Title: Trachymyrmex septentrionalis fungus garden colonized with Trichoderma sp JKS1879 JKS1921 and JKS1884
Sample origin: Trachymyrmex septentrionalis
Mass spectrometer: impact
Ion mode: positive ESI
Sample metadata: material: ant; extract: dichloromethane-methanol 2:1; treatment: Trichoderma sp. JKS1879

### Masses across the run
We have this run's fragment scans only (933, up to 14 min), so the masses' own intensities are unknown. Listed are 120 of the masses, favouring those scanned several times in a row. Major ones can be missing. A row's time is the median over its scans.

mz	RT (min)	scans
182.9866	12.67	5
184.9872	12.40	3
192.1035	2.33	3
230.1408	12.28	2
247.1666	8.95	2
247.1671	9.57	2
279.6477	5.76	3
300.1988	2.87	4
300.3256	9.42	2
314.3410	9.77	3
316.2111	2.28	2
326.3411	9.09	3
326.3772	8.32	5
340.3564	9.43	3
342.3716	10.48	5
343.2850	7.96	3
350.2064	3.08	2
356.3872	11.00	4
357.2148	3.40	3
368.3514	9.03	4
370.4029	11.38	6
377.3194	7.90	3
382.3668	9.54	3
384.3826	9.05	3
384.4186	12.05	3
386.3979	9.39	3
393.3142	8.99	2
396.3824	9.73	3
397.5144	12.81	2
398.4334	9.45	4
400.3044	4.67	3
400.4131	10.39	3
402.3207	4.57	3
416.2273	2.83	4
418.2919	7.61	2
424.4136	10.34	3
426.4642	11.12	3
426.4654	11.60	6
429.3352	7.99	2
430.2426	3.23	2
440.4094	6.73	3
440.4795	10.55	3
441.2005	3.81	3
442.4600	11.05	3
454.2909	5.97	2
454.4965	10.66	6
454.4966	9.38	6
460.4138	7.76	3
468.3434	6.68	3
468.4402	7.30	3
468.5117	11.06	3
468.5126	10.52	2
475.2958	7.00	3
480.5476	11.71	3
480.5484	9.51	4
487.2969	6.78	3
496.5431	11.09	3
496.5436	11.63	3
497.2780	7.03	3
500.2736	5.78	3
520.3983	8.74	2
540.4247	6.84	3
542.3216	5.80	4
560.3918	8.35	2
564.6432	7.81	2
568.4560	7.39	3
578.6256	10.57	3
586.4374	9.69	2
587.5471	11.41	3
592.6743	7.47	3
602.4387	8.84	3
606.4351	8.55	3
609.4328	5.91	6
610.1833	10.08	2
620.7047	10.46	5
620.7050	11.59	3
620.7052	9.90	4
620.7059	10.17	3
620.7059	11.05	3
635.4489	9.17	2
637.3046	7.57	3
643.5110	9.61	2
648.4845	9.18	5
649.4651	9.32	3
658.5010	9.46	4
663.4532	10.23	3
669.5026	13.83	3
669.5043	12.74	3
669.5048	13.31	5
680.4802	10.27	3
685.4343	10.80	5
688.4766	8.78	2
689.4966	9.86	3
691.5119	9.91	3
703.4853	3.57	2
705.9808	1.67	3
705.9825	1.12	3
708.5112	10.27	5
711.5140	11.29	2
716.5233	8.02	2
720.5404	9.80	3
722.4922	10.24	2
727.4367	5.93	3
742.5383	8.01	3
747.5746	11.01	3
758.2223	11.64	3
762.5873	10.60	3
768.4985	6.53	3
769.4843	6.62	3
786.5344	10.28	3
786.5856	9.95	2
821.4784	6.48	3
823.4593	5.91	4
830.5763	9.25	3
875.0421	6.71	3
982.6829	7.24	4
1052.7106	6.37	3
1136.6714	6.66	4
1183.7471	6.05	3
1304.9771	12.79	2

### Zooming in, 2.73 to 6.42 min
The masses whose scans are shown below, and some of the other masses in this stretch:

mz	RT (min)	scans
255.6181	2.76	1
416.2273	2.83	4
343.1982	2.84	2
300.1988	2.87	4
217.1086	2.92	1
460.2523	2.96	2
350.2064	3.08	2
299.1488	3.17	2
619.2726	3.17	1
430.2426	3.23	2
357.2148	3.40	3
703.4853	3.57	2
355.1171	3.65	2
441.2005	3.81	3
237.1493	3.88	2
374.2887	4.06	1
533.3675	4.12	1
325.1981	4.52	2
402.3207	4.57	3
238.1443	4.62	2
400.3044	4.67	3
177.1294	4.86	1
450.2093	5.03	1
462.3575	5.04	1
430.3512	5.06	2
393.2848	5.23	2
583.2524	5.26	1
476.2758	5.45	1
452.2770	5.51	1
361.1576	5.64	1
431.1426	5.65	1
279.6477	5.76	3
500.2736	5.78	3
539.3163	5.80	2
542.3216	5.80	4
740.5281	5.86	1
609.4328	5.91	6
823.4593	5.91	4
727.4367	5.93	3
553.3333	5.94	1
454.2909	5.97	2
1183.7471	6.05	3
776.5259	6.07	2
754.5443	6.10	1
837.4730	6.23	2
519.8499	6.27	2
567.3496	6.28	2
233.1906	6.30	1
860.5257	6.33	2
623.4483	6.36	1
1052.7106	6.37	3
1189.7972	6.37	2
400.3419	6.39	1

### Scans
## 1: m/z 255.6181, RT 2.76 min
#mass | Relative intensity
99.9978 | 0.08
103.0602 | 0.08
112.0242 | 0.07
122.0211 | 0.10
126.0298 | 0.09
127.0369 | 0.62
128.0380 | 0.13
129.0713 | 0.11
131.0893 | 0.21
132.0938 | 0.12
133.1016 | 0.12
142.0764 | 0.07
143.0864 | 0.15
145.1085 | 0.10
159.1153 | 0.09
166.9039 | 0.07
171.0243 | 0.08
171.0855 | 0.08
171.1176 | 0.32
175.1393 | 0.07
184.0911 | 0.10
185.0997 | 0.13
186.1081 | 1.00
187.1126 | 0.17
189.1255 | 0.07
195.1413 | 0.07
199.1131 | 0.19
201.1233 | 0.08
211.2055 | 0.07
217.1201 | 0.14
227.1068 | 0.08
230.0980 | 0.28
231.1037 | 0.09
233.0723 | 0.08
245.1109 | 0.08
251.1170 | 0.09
No annotation.

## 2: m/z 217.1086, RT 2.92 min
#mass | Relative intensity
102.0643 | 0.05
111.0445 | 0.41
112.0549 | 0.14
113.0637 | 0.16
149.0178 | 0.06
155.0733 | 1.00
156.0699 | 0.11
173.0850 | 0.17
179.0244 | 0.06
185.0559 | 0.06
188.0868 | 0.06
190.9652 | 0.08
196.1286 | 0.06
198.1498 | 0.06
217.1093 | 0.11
Ranked ion formulas (unconfirmed): C11H13N4O+, score 0.28.

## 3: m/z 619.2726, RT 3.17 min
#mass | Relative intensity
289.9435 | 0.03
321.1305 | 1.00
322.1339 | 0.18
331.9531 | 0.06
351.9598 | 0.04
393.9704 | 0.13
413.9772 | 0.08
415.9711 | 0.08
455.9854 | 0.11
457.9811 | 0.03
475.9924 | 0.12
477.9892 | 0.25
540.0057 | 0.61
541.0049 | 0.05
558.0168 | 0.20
Ion formula C30H44NaO12+; adduct and structure open. Some main peaks are unassigned, so the spectrum may be mixed.

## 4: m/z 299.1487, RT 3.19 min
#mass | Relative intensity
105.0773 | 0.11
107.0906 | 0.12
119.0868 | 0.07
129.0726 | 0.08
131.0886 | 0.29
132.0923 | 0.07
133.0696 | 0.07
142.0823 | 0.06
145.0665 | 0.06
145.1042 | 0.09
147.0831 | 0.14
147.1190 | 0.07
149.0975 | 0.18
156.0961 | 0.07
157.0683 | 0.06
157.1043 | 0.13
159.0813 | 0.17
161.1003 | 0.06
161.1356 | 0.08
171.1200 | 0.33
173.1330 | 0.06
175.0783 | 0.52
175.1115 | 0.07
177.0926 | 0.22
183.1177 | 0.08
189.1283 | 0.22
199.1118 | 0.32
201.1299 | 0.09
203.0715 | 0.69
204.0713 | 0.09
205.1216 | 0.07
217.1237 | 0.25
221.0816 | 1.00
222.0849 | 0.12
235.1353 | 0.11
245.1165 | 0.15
[M+H]+ of Hydroheptilidic-acid (C15H22O6); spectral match. CC(C)C1CCC2(O)COC(=O)C2C1C=C(CO)C(=O)O.
Annotated peaks:
235.1353 = C14H19O3+ (loss of CH2O2 + H2O)
221.0816 = C12H13O4+
217.1237 = C14H17O2+
203.0715 = C12H11O3+
201.1299 = C14H17O+
199.1118 = C14H15O+
189.1283 = C13H17O+ (loss of C2H6O5)
183.1177 = C14H15+
177.0926 = C11H13O2+ (loss of C4H10O4)
173.1330 = C13H17+ (loss of C2H6O6)
159.0813 = C11H11O+
149.0975 = C10H13O+ (loss of C5H10O5)
119.0868 = C9H11+ (loss of C6H12O6)

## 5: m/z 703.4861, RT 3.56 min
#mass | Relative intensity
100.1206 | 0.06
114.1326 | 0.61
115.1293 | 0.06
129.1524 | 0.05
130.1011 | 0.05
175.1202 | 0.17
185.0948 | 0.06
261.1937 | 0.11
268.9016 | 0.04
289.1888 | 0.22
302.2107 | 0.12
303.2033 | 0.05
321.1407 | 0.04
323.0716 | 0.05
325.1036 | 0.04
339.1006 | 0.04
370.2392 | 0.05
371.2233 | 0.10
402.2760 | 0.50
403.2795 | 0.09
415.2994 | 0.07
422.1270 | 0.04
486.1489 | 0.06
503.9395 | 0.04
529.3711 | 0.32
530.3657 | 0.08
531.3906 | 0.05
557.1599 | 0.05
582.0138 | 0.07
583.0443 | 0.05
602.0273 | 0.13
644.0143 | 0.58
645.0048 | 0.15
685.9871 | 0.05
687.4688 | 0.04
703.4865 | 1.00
Best ion formula, uncertain: C36H63N8O6+.
Annotated peaks:
703.4865 = precursor
529.3711 = C25H49N6O6+ (loss of C11H14N2)
321.1407 = C23H17N2+
261.1937 = C11H25N4O3+
185.0948 = C11H11N3+•
175.1202 = C6H15N4O2+
Structure candidates for C36H62N8O6 [M+H]+, most likely first:
38% CCC(C)C(C(=O)NC(CCCN=C(N)N)C(=O)O)N(C)C(=O)C(CC(C)C)NC(=O)C(Cc1ccccc1)NC(=O)C(CC(C)C)N(C)C
62% other

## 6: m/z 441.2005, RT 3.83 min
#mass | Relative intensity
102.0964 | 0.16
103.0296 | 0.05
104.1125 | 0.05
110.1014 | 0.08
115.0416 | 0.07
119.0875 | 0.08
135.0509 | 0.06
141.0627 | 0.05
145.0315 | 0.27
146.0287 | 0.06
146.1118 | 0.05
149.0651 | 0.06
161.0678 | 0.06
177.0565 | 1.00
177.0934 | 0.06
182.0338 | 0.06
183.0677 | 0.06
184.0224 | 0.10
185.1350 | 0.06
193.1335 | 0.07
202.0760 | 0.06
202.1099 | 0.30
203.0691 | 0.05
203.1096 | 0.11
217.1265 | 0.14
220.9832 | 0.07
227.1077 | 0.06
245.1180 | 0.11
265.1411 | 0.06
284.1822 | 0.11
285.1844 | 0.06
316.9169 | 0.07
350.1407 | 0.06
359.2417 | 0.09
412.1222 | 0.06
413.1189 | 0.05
Likely Diferuloyl putrescine, COc1cc(C=CC(=O)NCCCCNC(=O)C=Cc2ccc(O)c(OC)c2)ccc1O or a close isomer (C24H28N2O6, [M+H]+).
Annotated peaks:
350.1407 = C21H20NO4+ (loss of C3H9NO2)
265.1411 = C10H21N2O6+ (loss of C14H8)
245.1180 = C15H17O3+ (loss of C9H12N2O3)
227.1077 = C15H15O2+
202.1099 = C9H16NO4+
193.1335 = C11H17N2O+
185.1350 = C14H17+
177.0565 = C10H9O3+
Structure candidates for C24H28N2O6 [M+H]+, most likely first:
43% Diferuloyl putrescine, COc1cc(C=CC(=O)NCCCCNC(=O)C=Cc2ccc(O)c(OC)c2)ccc1O
6% COc1cc(C=CC(=O)N(CCCCN)C(=O)C=Cc2ccc(O)c(OC)c2)ccc1O
4% COc1ccc(C=CC(=O)NCCCCNC(=O)C=Cc2ccc(OC)c(O)c2)cc1O
47% other

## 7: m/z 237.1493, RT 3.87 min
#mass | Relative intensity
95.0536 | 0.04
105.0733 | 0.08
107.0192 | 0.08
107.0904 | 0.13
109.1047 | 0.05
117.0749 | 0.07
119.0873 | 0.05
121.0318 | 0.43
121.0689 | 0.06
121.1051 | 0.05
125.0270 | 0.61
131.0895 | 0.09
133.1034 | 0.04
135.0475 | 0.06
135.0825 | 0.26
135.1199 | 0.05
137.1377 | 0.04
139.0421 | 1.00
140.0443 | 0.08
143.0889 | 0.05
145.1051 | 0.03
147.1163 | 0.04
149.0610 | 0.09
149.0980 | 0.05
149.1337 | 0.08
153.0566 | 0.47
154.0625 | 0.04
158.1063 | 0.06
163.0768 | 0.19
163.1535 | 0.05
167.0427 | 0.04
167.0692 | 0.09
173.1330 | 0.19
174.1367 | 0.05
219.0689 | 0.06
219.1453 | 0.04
C14H21O3+; most likely C14H20O3 as [M+H]+. No structure assigned. Some main peaks are unassigned, so the spectrum may be mixed.

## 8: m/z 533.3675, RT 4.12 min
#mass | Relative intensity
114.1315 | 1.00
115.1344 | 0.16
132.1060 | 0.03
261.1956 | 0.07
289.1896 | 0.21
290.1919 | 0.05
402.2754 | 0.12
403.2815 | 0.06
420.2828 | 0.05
Best ion formula, uncertain: C29H49N4O5+. Some main peaks are unassigned, so the spectrum may be mixed.

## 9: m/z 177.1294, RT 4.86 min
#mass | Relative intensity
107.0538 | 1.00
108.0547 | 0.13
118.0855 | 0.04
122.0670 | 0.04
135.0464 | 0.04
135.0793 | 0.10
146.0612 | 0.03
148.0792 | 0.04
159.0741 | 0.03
Ranked ion formulas (unconfirmed): C9H21OS+, score 0.16.

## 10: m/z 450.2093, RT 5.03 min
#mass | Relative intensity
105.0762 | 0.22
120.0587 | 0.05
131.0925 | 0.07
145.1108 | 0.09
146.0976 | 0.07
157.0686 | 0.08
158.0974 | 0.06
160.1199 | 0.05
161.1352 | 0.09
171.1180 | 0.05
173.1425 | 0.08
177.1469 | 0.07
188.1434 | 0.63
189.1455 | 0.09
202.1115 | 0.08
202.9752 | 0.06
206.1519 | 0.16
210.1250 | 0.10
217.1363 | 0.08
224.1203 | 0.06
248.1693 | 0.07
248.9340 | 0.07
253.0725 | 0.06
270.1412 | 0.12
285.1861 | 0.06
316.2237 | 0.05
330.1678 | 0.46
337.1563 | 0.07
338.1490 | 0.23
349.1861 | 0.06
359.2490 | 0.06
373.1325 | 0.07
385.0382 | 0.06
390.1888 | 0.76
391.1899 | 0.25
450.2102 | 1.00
Mass differences fit C2H4O2 to 390.1888. By mass alone: 171.1180 C13H15+, 158.0974 C11H12N+, 146.0976 C10H12N+.

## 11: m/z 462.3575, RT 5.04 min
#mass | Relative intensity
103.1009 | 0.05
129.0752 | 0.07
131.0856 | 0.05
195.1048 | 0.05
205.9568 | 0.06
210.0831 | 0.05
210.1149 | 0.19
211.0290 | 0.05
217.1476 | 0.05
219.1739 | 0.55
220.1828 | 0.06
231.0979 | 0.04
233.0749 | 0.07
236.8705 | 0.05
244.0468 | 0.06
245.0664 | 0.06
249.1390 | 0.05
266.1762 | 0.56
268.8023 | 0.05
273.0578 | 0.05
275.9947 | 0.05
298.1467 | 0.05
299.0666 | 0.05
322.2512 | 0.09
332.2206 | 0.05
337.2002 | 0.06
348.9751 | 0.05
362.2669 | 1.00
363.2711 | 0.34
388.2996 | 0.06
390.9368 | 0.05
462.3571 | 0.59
Best ion formula, uncertain: C28H48NO4+.
Annotated peaks:
462.3571 = precursor
266.1762 = C15H24NO3+ (loss of C13H24O)
219.1739 = C15H23O+
210.1149 = C11H16NO3+
131.0856 = C10H11+

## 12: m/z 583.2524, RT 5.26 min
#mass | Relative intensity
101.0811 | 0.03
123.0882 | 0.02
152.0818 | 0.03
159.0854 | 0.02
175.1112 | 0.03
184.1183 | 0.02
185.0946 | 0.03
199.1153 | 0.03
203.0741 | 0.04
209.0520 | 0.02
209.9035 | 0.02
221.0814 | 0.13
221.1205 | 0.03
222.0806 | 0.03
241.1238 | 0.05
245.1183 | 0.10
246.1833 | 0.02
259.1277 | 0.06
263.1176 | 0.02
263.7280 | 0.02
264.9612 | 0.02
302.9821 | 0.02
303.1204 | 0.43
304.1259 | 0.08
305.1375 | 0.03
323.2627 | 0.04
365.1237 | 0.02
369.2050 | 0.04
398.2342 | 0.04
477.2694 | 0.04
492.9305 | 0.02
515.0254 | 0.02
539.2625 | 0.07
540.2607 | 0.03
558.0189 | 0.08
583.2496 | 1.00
Ion formula C30H40NaO10+; adduct and structure open. A better scan would help confirm this.
Annotated peaks:
583.2496 = precursor
539.2625 = C29H40NaO8+ (loss of CO2)
369.2050 = C21H30NaO4+
305.1375 = C15H22NaO5+
245.1183 = C15H17O3+
241.1238 = C16H17O2+
185.0946 = C11H14NaO+
175.1112 = C10H16NaO+

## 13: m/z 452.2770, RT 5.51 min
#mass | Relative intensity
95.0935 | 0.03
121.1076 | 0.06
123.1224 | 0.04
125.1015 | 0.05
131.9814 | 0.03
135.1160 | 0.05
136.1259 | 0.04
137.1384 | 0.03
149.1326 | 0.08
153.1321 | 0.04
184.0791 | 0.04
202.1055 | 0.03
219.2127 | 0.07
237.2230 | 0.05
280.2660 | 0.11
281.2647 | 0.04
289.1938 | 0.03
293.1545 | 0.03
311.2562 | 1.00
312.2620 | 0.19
Ion formula C21H43NO7P+; adduct and structure open.

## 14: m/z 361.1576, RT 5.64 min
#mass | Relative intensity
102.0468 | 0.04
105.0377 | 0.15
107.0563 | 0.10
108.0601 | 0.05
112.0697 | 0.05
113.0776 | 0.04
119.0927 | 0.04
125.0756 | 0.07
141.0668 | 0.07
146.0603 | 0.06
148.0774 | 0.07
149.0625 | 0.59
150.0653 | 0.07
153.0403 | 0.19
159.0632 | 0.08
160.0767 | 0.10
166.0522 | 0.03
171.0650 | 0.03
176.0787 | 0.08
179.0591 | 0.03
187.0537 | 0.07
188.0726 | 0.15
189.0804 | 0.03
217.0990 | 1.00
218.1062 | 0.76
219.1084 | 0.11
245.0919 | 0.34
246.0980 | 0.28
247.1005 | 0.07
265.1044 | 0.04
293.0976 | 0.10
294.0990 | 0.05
Likely Fusaperazine E, CSC1C(=O)N(C)C(=Cc2ccc(OCC=C(C)C)cc2)C(=O)N1C or a close isomer (C19H24N2O3S, [M+H]+). Class: Carboxylic acids and derivatives.
Annotated peaks:
293.0976 = C14H17N2O3S+ (loss of C5H8)
246.0980 = C14H16NOS+ (loss of C5H9NO2)
245.0919 = C13H13N2O3+ (loss of C6H12S)
218.1062 = C12H14N2O2+•
217.0990 = C12H13N2O2+ (loss of C7H12OS)
188.0726 = C11H10NO2+ (loss of C8H15NOS)
187.0537 = C7H11N2O2S+ (loss of C12H14O)
160.0767 = C10H10NO+
148.0774 = C9H10NO+
146.0603 = C9H8NO+
141.0668 = C6H9N2O2+
105.0377 = C4H9OS+
Structure candidates for C19H24N2O3S [M+H]+, most likely first:
48% Fusaperazine E, CSC1C(=O)N(C)C(=Cc2ccc(OCC=C(C)C)cc2)C(=O)N1C
52% other

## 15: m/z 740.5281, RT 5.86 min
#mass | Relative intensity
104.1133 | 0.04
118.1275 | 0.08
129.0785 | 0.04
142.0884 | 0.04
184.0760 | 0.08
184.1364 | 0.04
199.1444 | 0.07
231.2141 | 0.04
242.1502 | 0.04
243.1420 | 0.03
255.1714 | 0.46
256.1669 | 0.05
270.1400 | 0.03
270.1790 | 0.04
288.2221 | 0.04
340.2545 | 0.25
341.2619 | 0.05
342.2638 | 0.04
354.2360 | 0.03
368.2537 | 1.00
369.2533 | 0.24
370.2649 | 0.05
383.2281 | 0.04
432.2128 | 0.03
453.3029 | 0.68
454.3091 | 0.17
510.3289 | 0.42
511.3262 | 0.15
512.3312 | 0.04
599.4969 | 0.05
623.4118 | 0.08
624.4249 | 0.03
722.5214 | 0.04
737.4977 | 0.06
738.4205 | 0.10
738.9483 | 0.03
C37H70N7O8+; most likely C37H69N7O8 as [M+H]+. No structure assigned. Class: Polypeptides.
Annotated peaks:
722.5214 = C37H68N7O7+ (loss of H2O)
623.4118 = C31H55N6O7+ (loss of C6H15NO)
599.4969 = C36H63N4O3+ (loss of CH7N3O5)
453.3029 = C18H41N6O7+
370.2649 = C21H32N5O+
341.2619 = C22H33N2O+
340.2545 = C22H32N2O+•
270.1790 = C8H24N5O5+
256.1669 = C12H22N3O3+
255.1714 = C13H23N2O3+
199.1444 = C10H19N2O2+
184.0760 = C12H10NO+

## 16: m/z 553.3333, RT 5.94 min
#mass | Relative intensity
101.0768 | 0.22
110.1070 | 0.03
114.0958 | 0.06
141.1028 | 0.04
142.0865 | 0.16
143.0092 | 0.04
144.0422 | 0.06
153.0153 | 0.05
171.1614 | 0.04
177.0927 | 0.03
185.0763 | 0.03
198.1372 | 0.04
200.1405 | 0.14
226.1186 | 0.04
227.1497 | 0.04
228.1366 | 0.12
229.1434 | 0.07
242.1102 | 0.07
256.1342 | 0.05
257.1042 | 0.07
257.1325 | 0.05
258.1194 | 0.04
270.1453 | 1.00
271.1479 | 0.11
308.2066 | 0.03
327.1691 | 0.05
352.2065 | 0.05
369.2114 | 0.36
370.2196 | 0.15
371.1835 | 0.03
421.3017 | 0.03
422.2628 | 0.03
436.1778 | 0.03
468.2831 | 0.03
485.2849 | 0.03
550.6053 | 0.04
Best ion formula, uncertain: C26H45N6O7+. A better scan would help confirm this.
Annotated peaks:
369.2114 = C12H29N6O7+ (loss of C14H16)
327.1691 = C14H23N4O5+
270.1453 = C12H20N3O4+
258.1194 = C9H16N5O4+
257.1325 = C20H17+
256.1342 = C16H18NO2+
242.1102 = C5H16N5O6+
228.1366 = C10H18N3O3+
227.1497 = C10H19N4O2+
200.1405 = C9H18N3O2+
143.0092 = C4H3N2O4+
142.0865 = C7H12NO2+
141.1028 = C7H13N2O+

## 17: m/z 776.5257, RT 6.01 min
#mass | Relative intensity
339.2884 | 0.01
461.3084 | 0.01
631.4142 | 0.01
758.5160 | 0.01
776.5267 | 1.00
Tentatively Hypocrin NPDG C, CCCCCCCC(=O)NC(C)(C)C(=O)NCC(=O)NC(CC(C)C)C(=O)NC(C)(C)C(=O)NCC(=O)NC(C(=O)NC(CO)CC(C)C)C(C)CC or a related isomer (C38H71N7O8, [M+Na]+). This ion alone may not settle the call.
Annotated peaks:
776.5267 = precursor
758.5160 = C38H69N7NaO7+ (loss of H2O)

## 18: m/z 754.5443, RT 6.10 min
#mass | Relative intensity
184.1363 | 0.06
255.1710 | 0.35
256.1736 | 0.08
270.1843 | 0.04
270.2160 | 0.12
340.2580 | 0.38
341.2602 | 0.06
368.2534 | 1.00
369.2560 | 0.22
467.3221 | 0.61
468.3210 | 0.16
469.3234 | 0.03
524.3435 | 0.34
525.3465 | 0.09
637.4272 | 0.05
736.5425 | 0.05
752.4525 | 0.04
Elutes with scan 17, and together they fit one molecule, C38H71N7O8, as [M+Na]+ there and [M+H]+ here. Tentatively Hypocrin NPDG C, CCCCCCCC(=O)NC(C)(C)C(=O)NCC(=O)NC(CC(C)C)C(=O)NC(C)(C)C(=O)NCC(=O)NC(C(=O)NC(CO)CC(C)C)C(C)CC or a related isomer (C38H71N7O8, [M+H]+). Class: Polypeptides.
Annotated peaks:
736.5425 = C38H70N7O7+ (loss of H2O)
637.4272 = C32H57N6O7+ (loss of C6H15NO)
468.3210 = C23H42N5O5+
368.2534 = C14H34N5O6+
340.2580 = C13H34N5O5+
255.1710 = C13H23N2O3+

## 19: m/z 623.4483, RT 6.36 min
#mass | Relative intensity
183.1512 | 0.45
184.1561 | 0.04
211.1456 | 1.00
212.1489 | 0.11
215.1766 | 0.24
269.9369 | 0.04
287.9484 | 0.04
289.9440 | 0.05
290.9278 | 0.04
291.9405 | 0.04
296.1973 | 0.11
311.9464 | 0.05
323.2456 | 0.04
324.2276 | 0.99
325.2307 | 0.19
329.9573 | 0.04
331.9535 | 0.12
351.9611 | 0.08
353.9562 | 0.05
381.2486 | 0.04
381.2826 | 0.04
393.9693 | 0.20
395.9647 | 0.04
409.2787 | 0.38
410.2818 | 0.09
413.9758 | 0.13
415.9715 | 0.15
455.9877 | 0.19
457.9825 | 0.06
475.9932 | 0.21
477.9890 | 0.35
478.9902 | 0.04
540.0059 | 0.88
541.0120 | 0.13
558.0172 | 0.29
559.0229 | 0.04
Tentatively CCC(C)C(NC(=O)C1CCCN1)C(=O)NC(CC(C)C)C(=O)NC(C)(C)C(=O)N1CCCC1C(=O)NC(CO)CC(C)C or a related isomer (C32H58N6O6, [M+H]+).
Annotated peaks:
409.2787 = C16H37N6O6+
381.2826 = C15H37N6O5+
381.2486 = C14H33N6O6+
296.1973 = C15H26N3O3+
215.1766 = C11H23N2O2+
211.1456 = C11H19N2O2+
183.1512 = C10H19N2O+
Structure candidates for C32H58N6O6 [M+H]+, most likely first:
20% CCC(C)C(NC(=O)C1CCCN1)C(=O)NC(CC(C)C)C(=O)NC(C)(C)C(=O)N1CCCC1C(=O)NC(CO)CC(C)C
80% other

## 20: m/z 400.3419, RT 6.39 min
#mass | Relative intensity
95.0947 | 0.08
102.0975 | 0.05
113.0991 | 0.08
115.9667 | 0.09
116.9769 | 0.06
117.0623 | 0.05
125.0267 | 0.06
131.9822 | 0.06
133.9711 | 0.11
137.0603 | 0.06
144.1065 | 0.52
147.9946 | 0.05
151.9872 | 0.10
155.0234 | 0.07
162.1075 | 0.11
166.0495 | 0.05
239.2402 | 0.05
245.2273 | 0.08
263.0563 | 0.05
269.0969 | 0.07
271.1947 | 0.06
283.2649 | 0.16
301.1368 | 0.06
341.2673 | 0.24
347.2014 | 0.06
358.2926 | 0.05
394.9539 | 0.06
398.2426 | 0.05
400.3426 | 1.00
Ion formula C23H46NO4+; adduct and structure open.

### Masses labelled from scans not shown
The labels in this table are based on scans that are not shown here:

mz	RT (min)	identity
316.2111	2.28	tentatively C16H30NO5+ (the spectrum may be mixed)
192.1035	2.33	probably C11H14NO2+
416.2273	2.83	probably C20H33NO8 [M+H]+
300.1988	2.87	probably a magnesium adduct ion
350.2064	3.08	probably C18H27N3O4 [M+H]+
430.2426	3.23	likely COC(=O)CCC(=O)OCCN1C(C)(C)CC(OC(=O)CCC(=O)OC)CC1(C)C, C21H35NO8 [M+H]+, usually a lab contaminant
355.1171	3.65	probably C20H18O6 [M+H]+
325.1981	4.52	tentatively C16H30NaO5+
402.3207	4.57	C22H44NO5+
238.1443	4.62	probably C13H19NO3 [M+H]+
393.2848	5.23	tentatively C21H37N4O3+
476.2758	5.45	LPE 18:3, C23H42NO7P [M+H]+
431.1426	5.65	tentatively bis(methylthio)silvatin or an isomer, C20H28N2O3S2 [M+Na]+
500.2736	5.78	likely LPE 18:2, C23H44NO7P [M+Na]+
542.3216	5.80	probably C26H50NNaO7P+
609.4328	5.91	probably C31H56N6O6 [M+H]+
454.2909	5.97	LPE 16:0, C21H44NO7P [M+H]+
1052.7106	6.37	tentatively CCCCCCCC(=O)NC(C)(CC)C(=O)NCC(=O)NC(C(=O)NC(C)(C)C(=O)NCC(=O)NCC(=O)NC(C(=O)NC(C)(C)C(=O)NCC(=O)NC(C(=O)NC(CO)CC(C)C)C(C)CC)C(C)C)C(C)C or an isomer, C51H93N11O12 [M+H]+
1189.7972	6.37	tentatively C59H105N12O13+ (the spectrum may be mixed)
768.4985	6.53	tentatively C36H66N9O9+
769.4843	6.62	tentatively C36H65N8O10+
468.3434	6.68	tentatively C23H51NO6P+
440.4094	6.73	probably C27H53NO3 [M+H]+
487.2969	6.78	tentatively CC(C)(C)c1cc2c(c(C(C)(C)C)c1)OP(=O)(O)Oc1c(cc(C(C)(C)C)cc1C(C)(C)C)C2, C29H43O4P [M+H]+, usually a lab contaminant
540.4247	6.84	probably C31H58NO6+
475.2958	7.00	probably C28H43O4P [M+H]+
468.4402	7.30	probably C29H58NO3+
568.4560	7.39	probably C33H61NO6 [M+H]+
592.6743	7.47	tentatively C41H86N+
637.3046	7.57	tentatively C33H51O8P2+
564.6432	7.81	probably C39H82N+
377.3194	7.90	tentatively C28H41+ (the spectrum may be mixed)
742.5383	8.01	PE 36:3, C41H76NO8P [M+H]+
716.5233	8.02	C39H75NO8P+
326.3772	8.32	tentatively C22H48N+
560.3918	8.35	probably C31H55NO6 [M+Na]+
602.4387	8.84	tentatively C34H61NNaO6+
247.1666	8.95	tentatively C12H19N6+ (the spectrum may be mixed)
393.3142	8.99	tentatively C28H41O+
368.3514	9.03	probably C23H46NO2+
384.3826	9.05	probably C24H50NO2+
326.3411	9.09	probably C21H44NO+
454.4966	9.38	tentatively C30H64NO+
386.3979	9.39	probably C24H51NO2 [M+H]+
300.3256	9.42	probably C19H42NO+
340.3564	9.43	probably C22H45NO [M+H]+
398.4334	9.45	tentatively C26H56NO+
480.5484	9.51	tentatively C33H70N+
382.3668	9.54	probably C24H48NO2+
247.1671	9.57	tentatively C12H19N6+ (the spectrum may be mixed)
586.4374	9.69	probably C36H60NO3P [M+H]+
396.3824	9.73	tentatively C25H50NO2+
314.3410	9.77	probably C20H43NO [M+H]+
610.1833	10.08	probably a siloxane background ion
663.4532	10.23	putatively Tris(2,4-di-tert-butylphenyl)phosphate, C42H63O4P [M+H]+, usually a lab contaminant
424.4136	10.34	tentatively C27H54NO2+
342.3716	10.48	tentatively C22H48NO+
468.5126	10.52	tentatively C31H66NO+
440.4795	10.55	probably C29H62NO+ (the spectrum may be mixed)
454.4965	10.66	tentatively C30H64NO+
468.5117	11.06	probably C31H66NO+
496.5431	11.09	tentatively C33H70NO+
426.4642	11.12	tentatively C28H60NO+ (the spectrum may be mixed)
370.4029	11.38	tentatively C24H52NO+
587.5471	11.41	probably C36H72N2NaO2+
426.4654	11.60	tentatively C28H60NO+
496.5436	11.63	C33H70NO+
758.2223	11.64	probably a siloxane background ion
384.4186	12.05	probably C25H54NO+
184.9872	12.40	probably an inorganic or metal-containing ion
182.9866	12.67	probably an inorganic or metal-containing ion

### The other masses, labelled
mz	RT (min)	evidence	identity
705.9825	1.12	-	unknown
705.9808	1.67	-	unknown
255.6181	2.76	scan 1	unknown
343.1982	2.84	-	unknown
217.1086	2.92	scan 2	unknown
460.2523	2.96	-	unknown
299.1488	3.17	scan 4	putatively Hydroheptilidic-acid, C15H22O6 [M+H]+
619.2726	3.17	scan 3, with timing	probably [2M+Na]+ of the molecule that gives 299.1488 (putatively Hydroheptilidic-acid)
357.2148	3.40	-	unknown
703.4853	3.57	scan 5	tentatively C36H63N8O6+
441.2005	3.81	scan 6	likely Diferuloyl putrescine or an isomer, C24H28N2O6 [M+H]+
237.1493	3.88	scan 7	probably C14H20O3 [M+H]+ (the spectrum may be mixed)
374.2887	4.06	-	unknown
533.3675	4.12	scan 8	tentatively C29H49N4O5+ (the spectrum may be mixed)
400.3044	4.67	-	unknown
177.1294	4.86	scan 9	unknown
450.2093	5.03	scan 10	unknown
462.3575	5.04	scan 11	tentatively C28H48NO4+
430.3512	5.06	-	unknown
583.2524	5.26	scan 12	probably C30H40NaO10+
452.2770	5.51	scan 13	probably C21H43NO7P+
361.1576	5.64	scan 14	likely Fusaperazine E or an isomer, C19H24N2O3S [M+H]+
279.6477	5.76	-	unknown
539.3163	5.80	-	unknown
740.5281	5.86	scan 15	probably C37H69N7O8 [M+H]+
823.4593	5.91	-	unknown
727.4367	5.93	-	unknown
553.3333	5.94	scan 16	tentatively C26H45N6O7+
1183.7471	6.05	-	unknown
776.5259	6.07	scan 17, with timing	probably [M+Na]+ of the molecule that gives 754.5443 (tentatively Hypocrin NPDG C or an isomer)
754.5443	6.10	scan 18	tentatively Hypocrin NPDG C or an isomer, C38H71N7O8 [M+H]+
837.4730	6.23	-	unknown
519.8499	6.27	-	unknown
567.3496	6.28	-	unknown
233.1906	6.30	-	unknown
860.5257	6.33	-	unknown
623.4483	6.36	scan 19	tentatively CCC(C)C(NC(=O)C1CCCN1)C(=O)NC(CC(C)C)C(=O)NC(C)(C)C(=O)N1CCCC1C(=O)NC(CO)CC(C)C or an isomer, C32H58N6O6 [M+H]+
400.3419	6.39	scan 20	probably C23H46NO4+
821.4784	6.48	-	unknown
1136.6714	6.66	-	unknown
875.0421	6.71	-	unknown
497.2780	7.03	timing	probably [M+Na]+ of the molecule that gives 475.2958 (C28H43O4P)
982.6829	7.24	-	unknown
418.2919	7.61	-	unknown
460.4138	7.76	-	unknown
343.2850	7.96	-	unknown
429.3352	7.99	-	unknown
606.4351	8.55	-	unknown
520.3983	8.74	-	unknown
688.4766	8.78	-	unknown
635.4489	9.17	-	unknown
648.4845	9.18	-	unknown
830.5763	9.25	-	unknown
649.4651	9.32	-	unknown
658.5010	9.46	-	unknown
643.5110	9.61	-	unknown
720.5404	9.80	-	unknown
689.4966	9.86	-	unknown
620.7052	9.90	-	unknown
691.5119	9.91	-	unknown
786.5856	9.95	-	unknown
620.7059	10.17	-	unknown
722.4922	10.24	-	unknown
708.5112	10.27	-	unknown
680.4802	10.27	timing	probably [M+NH4]+ of the molecule that gives 663.4532 (putatively Tris(2,4-di-tert-butylphenyl)phosphate), usually a lab contaminant
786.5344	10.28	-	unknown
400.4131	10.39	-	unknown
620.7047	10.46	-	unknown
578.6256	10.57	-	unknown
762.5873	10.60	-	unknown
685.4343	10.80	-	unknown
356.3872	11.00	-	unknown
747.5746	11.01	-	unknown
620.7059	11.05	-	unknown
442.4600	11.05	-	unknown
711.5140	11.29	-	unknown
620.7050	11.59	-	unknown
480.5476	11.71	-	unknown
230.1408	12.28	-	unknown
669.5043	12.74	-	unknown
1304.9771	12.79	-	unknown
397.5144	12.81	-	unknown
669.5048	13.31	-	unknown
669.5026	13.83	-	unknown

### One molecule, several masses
- At 3.17 min, 2 masses probably come from one molecule, putatively Hydroheptilidic-acid (C15H22O6): 299.1488 [M+H]+ and 619.2726 [2M+Na]+.
- At 6.10 min, 2 masses probably come from one molecule, tentatively Hypocrin NPDG C or an isomer (C38H71N7O8): 754.5443 [M+H]+ and 776.5259 [M+Na]+.
- At 7.00 min, 2 masses probably come from one molecule, C28H43O4P: 475.2958 [M+H]+ and 497.2780 [M+Na]+.
- At 10.23 min, 2 masses probably come from one molecule, putatively Tris(2,4-di-tert-butylphenyl)phosphate (C42H63O4P), usually a lab contaminant: 663.4532 [M+H]+ and 680.4802 [M+NH4]+.